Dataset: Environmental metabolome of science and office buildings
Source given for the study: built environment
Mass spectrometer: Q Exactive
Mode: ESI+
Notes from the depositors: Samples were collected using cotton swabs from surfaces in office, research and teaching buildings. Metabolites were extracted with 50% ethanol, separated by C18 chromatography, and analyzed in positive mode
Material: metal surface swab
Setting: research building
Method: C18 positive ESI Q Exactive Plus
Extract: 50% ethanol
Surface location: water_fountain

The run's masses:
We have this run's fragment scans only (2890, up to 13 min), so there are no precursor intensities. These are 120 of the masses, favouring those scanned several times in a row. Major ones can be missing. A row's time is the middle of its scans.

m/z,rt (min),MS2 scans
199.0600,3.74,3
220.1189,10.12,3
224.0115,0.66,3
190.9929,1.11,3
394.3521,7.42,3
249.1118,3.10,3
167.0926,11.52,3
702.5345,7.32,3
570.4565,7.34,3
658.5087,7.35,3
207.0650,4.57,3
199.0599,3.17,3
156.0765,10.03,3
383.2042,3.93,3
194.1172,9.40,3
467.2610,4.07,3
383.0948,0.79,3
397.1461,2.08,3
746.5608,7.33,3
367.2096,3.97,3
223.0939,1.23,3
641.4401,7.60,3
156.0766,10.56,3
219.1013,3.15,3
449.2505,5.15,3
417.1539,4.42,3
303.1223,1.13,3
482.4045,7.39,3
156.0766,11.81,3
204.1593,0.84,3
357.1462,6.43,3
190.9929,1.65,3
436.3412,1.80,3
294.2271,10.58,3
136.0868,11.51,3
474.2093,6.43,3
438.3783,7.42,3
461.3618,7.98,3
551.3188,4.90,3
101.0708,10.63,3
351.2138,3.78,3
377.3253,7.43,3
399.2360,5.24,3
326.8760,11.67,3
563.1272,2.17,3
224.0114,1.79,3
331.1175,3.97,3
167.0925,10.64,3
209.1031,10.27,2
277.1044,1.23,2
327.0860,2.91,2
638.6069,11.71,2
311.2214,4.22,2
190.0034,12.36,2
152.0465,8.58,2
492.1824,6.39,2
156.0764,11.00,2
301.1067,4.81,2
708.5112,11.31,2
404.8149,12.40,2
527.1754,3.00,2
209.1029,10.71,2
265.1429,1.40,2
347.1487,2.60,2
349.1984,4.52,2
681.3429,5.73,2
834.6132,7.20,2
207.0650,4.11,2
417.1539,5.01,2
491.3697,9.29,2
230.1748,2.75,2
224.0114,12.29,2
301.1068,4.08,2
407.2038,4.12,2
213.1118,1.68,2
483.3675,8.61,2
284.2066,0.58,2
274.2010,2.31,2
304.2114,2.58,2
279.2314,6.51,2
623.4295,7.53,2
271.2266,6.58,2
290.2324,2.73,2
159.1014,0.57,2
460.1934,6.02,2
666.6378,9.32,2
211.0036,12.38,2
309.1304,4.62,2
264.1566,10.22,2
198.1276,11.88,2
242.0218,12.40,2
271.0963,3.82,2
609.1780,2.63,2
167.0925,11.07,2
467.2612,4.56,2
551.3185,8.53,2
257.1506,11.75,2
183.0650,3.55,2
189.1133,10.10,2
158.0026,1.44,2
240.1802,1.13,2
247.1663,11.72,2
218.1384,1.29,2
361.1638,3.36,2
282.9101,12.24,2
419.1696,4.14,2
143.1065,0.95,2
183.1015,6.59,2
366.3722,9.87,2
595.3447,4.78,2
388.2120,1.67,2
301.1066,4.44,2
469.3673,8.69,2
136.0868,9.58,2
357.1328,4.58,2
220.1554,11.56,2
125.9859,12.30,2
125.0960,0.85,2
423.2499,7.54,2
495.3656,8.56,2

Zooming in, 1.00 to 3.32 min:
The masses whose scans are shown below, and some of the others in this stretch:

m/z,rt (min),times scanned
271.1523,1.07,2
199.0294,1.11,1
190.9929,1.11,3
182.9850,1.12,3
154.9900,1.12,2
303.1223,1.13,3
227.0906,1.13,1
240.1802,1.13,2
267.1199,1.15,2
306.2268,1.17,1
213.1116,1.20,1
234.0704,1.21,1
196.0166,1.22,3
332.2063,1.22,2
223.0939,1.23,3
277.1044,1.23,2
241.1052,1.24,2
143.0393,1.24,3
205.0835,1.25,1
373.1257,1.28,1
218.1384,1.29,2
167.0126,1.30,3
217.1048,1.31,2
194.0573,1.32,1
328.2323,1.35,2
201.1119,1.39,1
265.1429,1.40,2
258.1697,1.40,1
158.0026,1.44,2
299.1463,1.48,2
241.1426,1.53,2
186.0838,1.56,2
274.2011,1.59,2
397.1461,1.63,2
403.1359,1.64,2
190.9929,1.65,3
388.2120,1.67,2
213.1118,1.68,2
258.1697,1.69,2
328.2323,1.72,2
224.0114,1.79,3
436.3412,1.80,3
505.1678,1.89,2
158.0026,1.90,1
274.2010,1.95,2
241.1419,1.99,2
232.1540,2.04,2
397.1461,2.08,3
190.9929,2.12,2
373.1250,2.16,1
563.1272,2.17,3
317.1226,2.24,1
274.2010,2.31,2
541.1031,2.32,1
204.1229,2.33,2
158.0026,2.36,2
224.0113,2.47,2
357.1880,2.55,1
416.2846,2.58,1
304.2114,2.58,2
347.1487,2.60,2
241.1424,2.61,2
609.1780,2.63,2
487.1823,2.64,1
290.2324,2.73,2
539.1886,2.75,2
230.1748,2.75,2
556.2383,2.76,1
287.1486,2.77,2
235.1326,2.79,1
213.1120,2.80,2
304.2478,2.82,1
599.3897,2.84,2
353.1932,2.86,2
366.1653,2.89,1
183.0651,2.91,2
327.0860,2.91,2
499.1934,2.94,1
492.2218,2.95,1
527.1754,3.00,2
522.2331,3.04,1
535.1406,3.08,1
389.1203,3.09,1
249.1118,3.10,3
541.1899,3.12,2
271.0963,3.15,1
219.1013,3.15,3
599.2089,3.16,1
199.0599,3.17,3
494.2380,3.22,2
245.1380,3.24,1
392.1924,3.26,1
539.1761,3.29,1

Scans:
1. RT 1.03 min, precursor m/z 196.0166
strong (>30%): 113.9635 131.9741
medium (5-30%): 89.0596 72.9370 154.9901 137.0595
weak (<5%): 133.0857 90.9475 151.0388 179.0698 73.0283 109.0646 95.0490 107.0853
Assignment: Likely iron adduct ion: FeC6H10N3O+.

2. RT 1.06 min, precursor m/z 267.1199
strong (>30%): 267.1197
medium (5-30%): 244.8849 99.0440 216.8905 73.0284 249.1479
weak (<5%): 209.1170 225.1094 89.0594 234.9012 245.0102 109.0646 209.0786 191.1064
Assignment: C12H20NaO5+; most likely C12H20O5 as [M+Na]+. No structure assigned. A better scan would help confirm this.
Peak formulas, by exact mass: 73.0284: C3H5O2+; 89.0594: C4H9O2+; 99.0440: C5H7O2+; 109.0646: C7H9O+; 191.1064: C12H15O2+; 209.0786: C9H14NaO4+ loss of C3H6O; 209.1170: C12H17O3+; 225.1094: C10H18NaO4+ loss of C2H2O; 267.1197: precursor

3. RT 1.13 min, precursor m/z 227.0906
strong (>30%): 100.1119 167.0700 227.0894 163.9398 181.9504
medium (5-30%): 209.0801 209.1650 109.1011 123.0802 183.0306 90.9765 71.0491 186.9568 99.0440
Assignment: The ion is C11H15O5+. Class: Organooxygen compounds. A better scan would help confirm this.
Peak formulas, by exact mass: 71.0491: C4H7O+; 99.0440: C5H7O2+; 109.1011: C8H13+; 123.0802: C8H11O+; 167.0700: C9H11O3+ loss of C2H4O2; 209.0801: C11H13O4+ loss of H2O; 227.0894: precursor

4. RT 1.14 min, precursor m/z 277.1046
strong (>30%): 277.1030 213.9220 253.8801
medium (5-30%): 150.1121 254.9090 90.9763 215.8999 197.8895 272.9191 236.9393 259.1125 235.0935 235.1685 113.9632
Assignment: Neutral losses: C2H2O to 235.0935. Fragments with one fitting formula: 150.1121 C6H16NO3+.

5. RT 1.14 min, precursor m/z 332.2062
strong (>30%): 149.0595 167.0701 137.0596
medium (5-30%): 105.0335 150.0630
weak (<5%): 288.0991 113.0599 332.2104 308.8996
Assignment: C16H30NO6+; most likely C16H26O6 as [M+NH4]+. No structure assigned. A better scan would help confirm this.
Peak formulas, by exact mass: 105.0335: C7H5O+; 137.0596: C8H9O2+; 149.0595: C9H9O2+; 167.0701: C9H11O3+

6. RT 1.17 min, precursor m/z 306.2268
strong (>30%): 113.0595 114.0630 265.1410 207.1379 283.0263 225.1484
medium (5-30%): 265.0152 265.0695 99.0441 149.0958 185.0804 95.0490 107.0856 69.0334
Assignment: Fragments with one fitting formula: 107.0856 C8H11+, 99.0441 C5H7O2+, 95.0490 C6H7O+, 69.0334 C4H5O+.

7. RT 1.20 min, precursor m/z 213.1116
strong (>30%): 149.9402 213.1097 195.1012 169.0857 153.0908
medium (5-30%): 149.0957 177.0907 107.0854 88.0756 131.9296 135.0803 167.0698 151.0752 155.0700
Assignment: Neutral losses: H2O to 195.1012, 2 H2O to 177.0907, C2H4O2 to 153.0908, CH2O2 + H2O to 149.0957. Fragments with one fitting formula: 155.0700 C8H11O3+, 151.0752 C9H11O2+, 149.0957 C10H13O+, 135.0803 C9H11O+, 107.0854 C8H11+, 88.0756 C4H10NO+.

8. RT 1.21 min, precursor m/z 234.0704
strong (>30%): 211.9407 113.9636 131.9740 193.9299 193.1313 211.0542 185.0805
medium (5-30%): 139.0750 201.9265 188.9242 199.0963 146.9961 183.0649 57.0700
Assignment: Unknown.

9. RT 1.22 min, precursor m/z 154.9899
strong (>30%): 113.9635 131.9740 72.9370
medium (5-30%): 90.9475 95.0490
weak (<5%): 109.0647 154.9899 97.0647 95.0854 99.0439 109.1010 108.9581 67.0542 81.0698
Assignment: Likely inorganic or metal-containing ion.

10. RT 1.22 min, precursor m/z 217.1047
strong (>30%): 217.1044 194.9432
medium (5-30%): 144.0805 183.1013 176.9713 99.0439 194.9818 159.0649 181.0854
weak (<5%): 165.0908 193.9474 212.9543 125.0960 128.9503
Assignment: Fragments with one fitting formula: 159.0649 C7H11O4+.

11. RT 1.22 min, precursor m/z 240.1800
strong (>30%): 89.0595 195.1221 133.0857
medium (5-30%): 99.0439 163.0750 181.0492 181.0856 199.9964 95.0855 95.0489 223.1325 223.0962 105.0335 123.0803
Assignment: C10H26NO5+; most likely C10H22O5 as [M+NH4]+. No structure assigned. A better scan would help confirm this.
Peak formulas, by exact mass: 89.0595: C4H9O2+; 95.0489: C6H7O+; 95.0855: C7H11+; 99.0439: C5H7O2+; 123.0803: C8H11O+; 195.1221: C8H19O5+ loss of C2H7N

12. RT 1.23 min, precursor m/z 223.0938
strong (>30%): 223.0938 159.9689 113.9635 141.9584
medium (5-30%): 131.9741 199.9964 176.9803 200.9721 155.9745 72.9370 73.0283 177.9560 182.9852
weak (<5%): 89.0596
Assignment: Best ion formula, uncertain: C10H16NaO4+. This ion alone may not settle the call. Some main peaks are unassigned, so the spectrum may be mixed.

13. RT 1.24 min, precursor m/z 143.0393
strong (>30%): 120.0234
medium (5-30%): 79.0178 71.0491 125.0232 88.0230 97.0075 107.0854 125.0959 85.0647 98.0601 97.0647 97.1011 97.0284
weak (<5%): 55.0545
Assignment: Fragments with one fitting formula: 98.0601 C5H8NO+, 97.0647 C6H9O+, 71.0491 C4H7O+.

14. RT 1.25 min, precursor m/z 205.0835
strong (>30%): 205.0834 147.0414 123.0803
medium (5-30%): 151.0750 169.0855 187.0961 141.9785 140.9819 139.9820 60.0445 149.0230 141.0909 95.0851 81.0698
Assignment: Best ion formula, uncertain: C10H14NaO3+.
Peak formulas, by exact mass: 81.0698: C6H9+; 95.0851: C7H11+; 123.0803: C8H11O+ loss of C2H3NaO2; 141.0909: C8H13O2+ loss of C2HNaO; 147.0414: C7H8NaO2+ loss of C3H6O; 151.0750: C9H11O2+ loss of CH3NaO; 169.0855: C9H13O3+ loss of CHNa; 205.0834: precursor

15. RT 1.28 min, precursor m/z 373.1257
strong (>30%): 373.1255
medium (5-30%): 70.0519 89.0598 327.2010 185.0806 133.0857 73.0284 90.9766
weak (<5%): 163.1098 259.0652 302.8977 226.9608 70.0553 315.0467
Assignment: Fragments with one fitting formula: 133.0857 C6H13O3+, 89.0598 C4H9O2+, 73.0284 C3H5O2+.

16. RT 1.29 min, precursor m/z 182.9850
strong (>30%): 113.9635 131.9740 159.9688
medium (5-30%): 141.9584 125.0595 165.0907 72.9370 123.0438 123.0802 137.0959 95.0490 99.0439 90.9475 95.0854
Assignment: Likely iron adduct ion: FeC5H7N2O2+. A better scan would help confirm this.

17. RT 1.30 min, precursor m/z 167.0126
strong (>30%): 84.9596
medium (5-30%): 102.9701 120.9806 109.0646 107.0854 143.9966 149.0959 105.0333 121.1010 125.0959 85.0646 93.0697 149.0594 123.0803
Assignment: Likely calcium adduct ion: CaC5H7N2O2+.

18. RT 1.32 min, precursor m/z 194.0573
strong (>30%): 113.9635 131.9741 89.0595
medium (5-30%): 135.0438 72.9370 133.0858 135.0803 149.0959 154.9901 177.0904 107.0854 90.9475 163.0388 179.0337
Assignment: Fragments with one fitting formula: 133.0858 C6H13O3+, 89.0595 C4H9O2+.

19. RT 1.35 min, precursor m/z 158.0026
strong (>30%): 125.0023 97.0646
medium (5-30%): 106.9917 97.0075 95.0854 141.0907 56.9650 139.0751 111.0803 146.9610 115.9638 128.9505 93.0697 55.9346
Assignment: Unknown.

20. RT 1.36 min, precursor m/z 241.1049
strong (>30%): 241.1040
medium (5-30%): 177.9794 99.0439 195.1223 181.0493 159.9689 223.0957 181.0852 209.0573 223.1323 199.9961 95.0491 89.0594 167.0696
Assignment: Best ion formula, uncertain: C10H18NaO5+.

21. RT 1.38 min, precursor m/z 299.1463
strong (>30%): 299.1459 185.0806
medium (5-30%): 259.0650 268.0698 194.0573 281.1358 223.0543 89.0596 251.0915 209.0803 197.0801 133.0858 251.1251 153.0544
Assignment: Best ion formula, uncertain: C13H24NaO6+.

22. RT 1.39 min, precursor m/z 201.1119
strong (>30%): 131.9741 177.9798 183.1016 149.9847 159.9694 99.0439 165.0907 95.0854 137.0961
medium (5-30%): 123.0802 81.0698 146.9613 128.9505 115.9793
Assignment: Best ion formula, uncertain: C10H17O4+. Some main peaks are unassigned, so the spectrum may be mixed.

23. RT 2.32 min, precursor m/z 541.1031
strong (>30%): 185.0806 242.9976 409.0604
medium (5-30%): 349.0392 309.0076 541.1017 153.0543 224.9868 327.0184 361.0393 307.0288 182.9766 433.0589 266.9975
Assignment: Formula only (level 4): ion C19H25O18+; adduct uncertain.
Peak formulas, by exact mass: 153.0543: C8H9O3+; 185.0806: C9H13O4+; 266.9975: C7H7O11+; 307.0288: C10H11O11+; 309.0076: C9H9O12+; 327.0184: C9H11O13+; 349.0392: C12H13O12+; 361.0393: C13H13O12+; 409.0604: C14H17O14+; 541.1017: precursor

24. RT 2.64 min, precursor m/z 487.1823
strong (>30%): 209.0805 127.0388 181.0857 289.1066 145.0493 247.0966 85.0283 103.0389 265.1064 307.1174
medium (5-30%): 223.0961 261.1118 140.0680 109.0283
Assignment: The ion is C22H31O12+.
Peak formulas, by exact mass: 85.0283: C4H5O2+; 103.0389: C4H7O3+; 109.0283: C6H5O2+; 127.0388: C6H7O3+; 145.0493: C6H9O4+; 181.0857: C10H13O3+; 209.0805: C11H13O4+; 223.0961: C12H15O4+; 247.0966: C14H15O4+; 261.1118: C15H17O4+; 265.1064: C14H17O5+; 289.1066: C16H17O5+; 307.1174: C16H19O6+

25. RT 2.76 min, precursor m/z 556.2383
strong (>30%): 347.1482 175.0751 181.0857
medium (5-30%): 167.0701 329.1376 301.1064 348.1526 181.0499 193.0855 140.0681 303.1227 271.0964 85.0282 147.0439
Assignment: C26H38NO12+; most likely C26H34O12 as [M+NH4]+. No structure assigned.
Peak formulas, by exact mass: 85.0282: C4H5O2+; 147.0439: C9H7O2+; 167.0701: C9H11O3+; 175.0751: C11H11O2+; 181.0499: C9H9O4+; 181.0857: C10H13O3+; 193.0855: C11H13O3+; 271.0964: C16H15O4+; 301.1064: C17H17O5+; 303.1227: C17H19O5+; 329.1376: C19H21O5+; 347.1482: C19H23O6+

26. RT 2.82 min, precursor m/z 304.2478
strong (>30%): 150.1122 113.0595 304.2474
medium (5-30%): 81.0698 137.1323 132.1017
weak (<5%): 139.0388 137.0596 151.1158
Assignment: Best ion formula, uncertain: C16H34NO4+. This ion alone may not settle the call.
Peak formulas, by exact mass: 81.0698: C6H9+; 113.0595: C6H9O2+; 132.1017: C6H14NO2+; 137.1323: C10H17+; 150.1122: C6H16NO3+; 304.2474: precursor

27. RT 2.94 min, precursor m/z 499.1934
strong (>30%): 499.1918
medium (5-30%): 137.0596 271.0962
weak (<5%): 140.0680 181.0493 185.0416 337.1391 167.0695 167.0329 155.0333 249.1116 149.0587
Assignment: C25H32NaO9+; most likely C25H32O9 as [M+Na]+. No structure assigned.
Peak formulas, by exact mass: 137.0596: C8H9O2+; 167.0329: C8H7O4+; 167.0695: C9H11O3+; 181.0493: C9H9O4+; 185.0416: C6H10NaO5+; 271.0962: C16H15O4+; 499.1918: precursor

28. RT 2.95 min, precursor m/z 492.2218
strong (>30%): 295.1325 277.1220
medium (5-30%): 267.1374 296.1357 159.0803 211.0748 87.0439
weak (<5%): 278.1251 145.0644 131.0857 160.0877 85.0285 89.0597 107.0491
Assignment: C25H34NO9+; most likely C25H30O9 as [M+NH4]+. No structure assigned.
Peak formulas, by exact mass: 87.0439: C4H7O2+; 159.0803: C11H11O+; 211.0748: C14H11O2+; 267.1374: C18H19O2+; 295.1325: C19H19O3+

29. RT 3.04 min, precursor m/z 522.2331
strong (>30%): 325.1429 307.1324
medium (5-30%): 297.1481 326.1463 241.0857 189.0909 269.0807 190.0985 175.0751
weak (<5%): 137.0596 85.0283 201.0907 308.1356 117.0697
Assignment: C26H36NO10+; most likely C26H32O10 as [M+NH4]+. No structure assigned.
Peak formulas, by exact mass: 85.0283: C4H5O2+; 137.0596: C8H9O2+; 175.0751: C11H11O2+; 189.0909: C12H13O2+; 201.0907: C13H13O2+; 241.0857: C15H13O3+; 269.0807: C16H13O4+; 297.1481: C19H21O3+; 325.1429: C20H21O4+

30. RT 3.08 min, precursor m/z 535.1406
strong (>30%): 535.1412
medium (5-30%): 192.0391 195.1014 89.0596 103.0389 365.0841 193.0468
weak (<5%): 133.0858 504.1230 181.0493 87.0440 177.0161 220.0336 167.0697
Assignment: C23H28NaO13+; most likely C23H28O13 as [M+Na]+. No structure assigned. Class: Tannins.
Candidates for C23H28O13 [M+Na]+, with the chance of each: COc1cc(OC2OC(COC(=O)c3cc(OC)c(O)c(OC)c3)C(O)C(O)C2O)cc(OC)c1O (in silico): 0.15; COc1cc(C(=O)OCC2OC(Oc3c(OC)cc(O)cc3OC)C(O)C(O)C2O)cc(OC)c1O: 0.13; COc1cc(C(=O)OCC2OC(Oc3cc(O)c(OC)c(OC)c3)C(O)C(O)C2O)cc(OC)c1O: 0.09; not listed: 0.63
Peak formulas, by exact mass: 87.0440: C4H7O2+; 89.0596: C4H9O2+; 103.0389: C4H7O3+; 133.0858: C6H13O3+; 167.0697: C9H11O3+; 177.0161: C7H6NaO4+; 181.0493: C9H9O4+; 192.0391: C8H9NaO4+•; 193.0468: C8H10NaO4+; 195.1014: C11H15O3+; 365.0841: C15H18NaO9+; 504.1230: C22H25NaO12+•; 535.1412: precursor

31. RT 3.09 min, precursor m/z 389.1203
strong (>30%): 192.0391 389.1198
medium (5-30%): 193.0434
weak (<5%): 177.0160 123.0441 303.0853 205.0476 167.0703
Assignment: C18H22NaO8+; most likely C18H22O8 as [M+Na]+. No structure assigned.
Candidates for C18H22O8 [M+Na]+, with the chance of each: COc1cc(C(O)C(CO)Oc2c(OC)cc(O)cc2OC)ccc1O: 0.15; COc1cc(C(O)COc2c(OC)cc(O)cc2OC)cc(OC)c1O (in silico): 0.03; not listed: 0.82
Peak formulas, by exact mass: 192.0391: C8H9NaO4+•; 389.1198: precursor

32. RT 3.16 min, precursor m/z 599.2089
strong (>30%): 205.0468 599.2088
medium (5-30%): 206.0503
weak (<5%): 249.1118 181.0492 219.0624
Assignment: C29H36NaO12+; most likely C29H36O12 as [M+Na]+. No structure assigned.
Peak formulas, by exact mass: 205.0468: C9H10NaO4+; 249.1118: C14H17O4+; 599.2088: precursor

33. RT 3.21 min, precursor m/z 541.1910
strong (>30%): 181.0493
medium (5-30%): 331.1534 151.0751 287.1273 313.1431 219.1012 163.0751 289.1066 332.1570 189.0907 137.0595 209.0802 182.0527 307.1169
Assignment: C25H33O13+; most likely C25H32O13 as [M+H]+. No structure assigned. This ion alone may not settle the call.
Peak formulas, by exact mass: 137.0595: C8H9O2+; 151.0751: C9H11O2+; 163.0751: C10H11O2+; 181.0493: C9H9O4+; 189.0907: C12H13O2+; 209.0802: C11H13O4+; 219.1012: C13H15O3+; 287.1273: C17H19O4+; 289.1066: C16H17O5+; 307.1169: C16H19O6+; 313.1431: C19H21O4+; 331.1534: C19H23O5+

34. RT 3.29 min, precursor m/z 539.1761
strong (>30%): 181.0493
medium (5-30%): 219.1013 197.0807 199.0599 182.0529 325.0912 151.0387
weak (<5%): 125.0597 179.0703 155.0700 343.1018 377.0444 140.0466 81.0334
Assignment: C25H31O13+; most likely C25H30O13 as [M+H]+. No structure assigned. Class: Tannins.
Candidates for C25H30O13 [M+H]+, with the chance of each: COc1cc(C(=O)CCO)ccc1OC1OC(COC(=O)c2cc(OC)c(O)c(OC)c2)C(O)C(O)C1O (in silico): 0.09; COc1cc(C(=O)CCOC2OC(COC(=O)c3cc(OC)c(O)c(OC)c3)C(O)C(O)C2O)ccc1O (in silico): 0.03; not listed: 0.88
Peak formulas, by exact mass: 125.0597: C7H9O2+; 151.0387: C8H7O3+; 179.0703: C10H11O3+; 181.0493: C9H9O4+; 197.0807: C10H13O4+; 199.0599: C9H11O5+; 219.1013: C13H15O3+; 325.0912: C15H17O8+

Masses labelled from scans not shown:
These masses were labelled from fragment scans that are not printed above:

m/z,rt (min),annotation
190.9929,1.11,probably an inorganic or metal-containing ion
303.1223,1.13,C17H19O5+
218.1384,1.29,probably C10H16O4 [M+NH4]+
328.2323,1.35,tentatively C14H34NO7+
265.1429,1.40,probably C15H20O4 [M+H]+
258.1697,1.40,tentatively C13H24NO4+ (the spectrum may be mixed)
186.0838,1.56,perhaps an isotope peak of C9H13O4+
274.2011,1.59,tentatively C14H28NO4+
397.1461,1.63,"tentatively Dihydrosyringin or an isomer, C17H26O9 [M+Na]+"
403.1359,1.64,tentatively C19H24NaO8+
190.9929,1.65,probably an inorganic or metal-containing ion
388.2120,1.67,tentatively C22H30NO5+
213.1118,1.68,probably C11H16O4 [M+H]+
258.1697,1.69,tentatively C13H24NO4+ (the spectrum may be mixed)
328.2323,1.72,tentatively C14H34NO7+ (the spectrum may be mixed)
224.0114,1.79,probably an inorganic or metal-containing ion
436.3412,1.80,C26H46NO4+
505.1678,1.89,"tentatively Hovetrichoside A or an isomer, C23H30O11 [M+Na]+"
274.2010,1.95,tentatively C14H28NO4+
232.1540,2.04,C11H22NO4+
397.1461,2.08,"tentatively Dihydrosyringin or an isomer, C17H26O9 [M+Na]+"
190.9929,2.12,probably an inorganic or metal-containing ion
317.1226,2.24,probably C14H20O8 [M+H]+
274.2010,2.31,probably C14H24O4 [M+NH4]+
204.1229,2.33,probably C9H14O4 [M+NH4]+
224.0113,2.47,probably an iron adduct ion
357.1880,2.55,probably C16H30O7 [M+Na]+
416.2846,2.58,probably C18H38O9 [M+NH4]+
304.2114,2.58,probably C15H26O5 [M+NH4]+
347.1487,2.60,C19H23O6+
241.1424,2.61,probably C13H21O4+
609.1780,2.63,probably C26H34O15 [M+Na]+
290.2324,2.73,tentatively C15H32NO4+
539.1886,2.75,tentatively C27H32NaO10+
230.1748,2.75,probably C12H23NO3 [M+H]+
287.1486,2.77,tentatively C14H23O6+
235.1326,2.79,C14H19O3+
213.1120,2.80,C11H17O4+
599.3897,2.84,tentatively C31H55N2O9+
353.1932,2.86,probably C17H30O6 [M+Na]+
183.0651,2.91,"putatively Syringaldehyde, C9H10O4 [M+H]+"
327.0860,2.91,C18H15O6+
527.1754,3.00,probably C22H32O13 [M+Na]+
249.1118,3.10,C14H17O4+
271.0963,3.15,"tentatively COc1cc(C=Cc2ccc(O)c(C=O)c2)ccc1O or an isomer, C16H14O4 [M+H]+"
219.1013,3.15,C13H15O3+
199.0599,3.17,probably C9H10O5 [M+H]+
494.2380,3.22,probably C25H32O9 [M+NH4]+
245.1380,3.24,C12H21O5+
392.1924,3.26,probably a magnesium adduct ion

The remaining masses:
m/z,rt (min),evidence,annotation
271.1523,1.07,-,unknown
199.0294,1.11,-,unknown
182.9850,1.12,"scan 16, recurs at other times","probably an iron adduct ion (perhaps background, or a peak's tail)"
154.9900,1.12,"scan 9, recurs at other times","probably an inorganic or metal-containing ion (perhaps background, or a peak's tail)"
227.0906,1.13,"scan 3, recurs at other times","probably C11H15O5+ (perhaps background, or a peak's tail)"
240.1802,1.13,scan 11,probably C10H22O5 [M+NH4]+
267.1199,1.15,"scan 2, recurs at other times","probably C12H20O5 [M+Na]+ (perhaps background, or a peak's tail)"
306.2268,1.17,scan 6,unknown
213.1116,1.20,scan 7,unknown
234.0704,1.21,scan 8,unknown
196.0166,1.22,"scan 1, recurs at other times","probably an iron adduct ion (perhaps background, or a peak's tail)"
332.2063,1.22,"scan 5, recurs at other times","probably C16H26O6 [M+NH4]+ (perhaps background, or a peak's tail)"
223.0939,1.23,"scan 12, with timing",probably [M+Na]+ of the molecule that gives 218.1384 (C10H16O4)
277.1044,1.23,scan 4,unknown
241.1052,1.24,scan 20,tentatively C10H18NaO5+
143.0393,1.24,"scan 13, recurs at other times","unknown (perhaps background, or a peak's tail)"
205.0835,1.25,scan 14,tentatively C10H14NaO3+
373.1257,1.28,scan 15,unknown
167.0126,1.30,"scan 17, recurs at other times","probably a calcium adduct ion (perhaps background, or a peak's tail)"
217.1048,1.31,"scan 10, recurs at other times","unknown (perhaps background, or a peak's tail)"
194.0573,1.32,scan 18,unknown
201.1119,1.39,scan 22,tentatively C10H17O4+ (the spectrum may be mixed)
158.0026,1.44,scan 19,unknown
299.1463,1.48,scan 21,tentatively C13H24NaO6+
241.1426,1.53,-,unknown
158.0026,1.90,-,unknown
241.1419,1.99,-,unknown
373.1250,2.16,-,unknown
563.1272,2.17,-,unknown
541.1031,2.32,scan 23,C19H25O18+
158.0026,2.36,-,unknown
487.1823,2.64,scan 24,C22H31O12+
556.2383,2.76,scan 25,probably C26H34O12 [M+NH4]+
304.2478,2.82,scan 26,tentatively C16H34NO4+
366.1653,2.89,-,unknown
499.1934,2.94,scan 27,probably C25H32O9 [M+Na]+
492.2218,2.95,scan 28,probably C25H30O9 [M+NH4]+
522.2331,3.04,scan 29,probably C26H32O10 [M+NH4]+
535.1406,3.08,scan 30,probably C23H28O13 [M+Na]+
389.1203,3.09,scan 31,probably C18H22O8 [M+Na]+
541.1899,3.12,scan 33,probably C25H32O13 [M+H]+
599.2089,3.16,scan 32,probably C29H36O12 [M+Na]+
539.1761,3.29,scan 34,probably C25H30O13 [M+H]+

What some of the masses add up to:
- At 1.29 min, 2 masses probably come from one molecule, C10H16O4: 218.1384 [M+NH4]+ and 223.0939 [M+Na]+.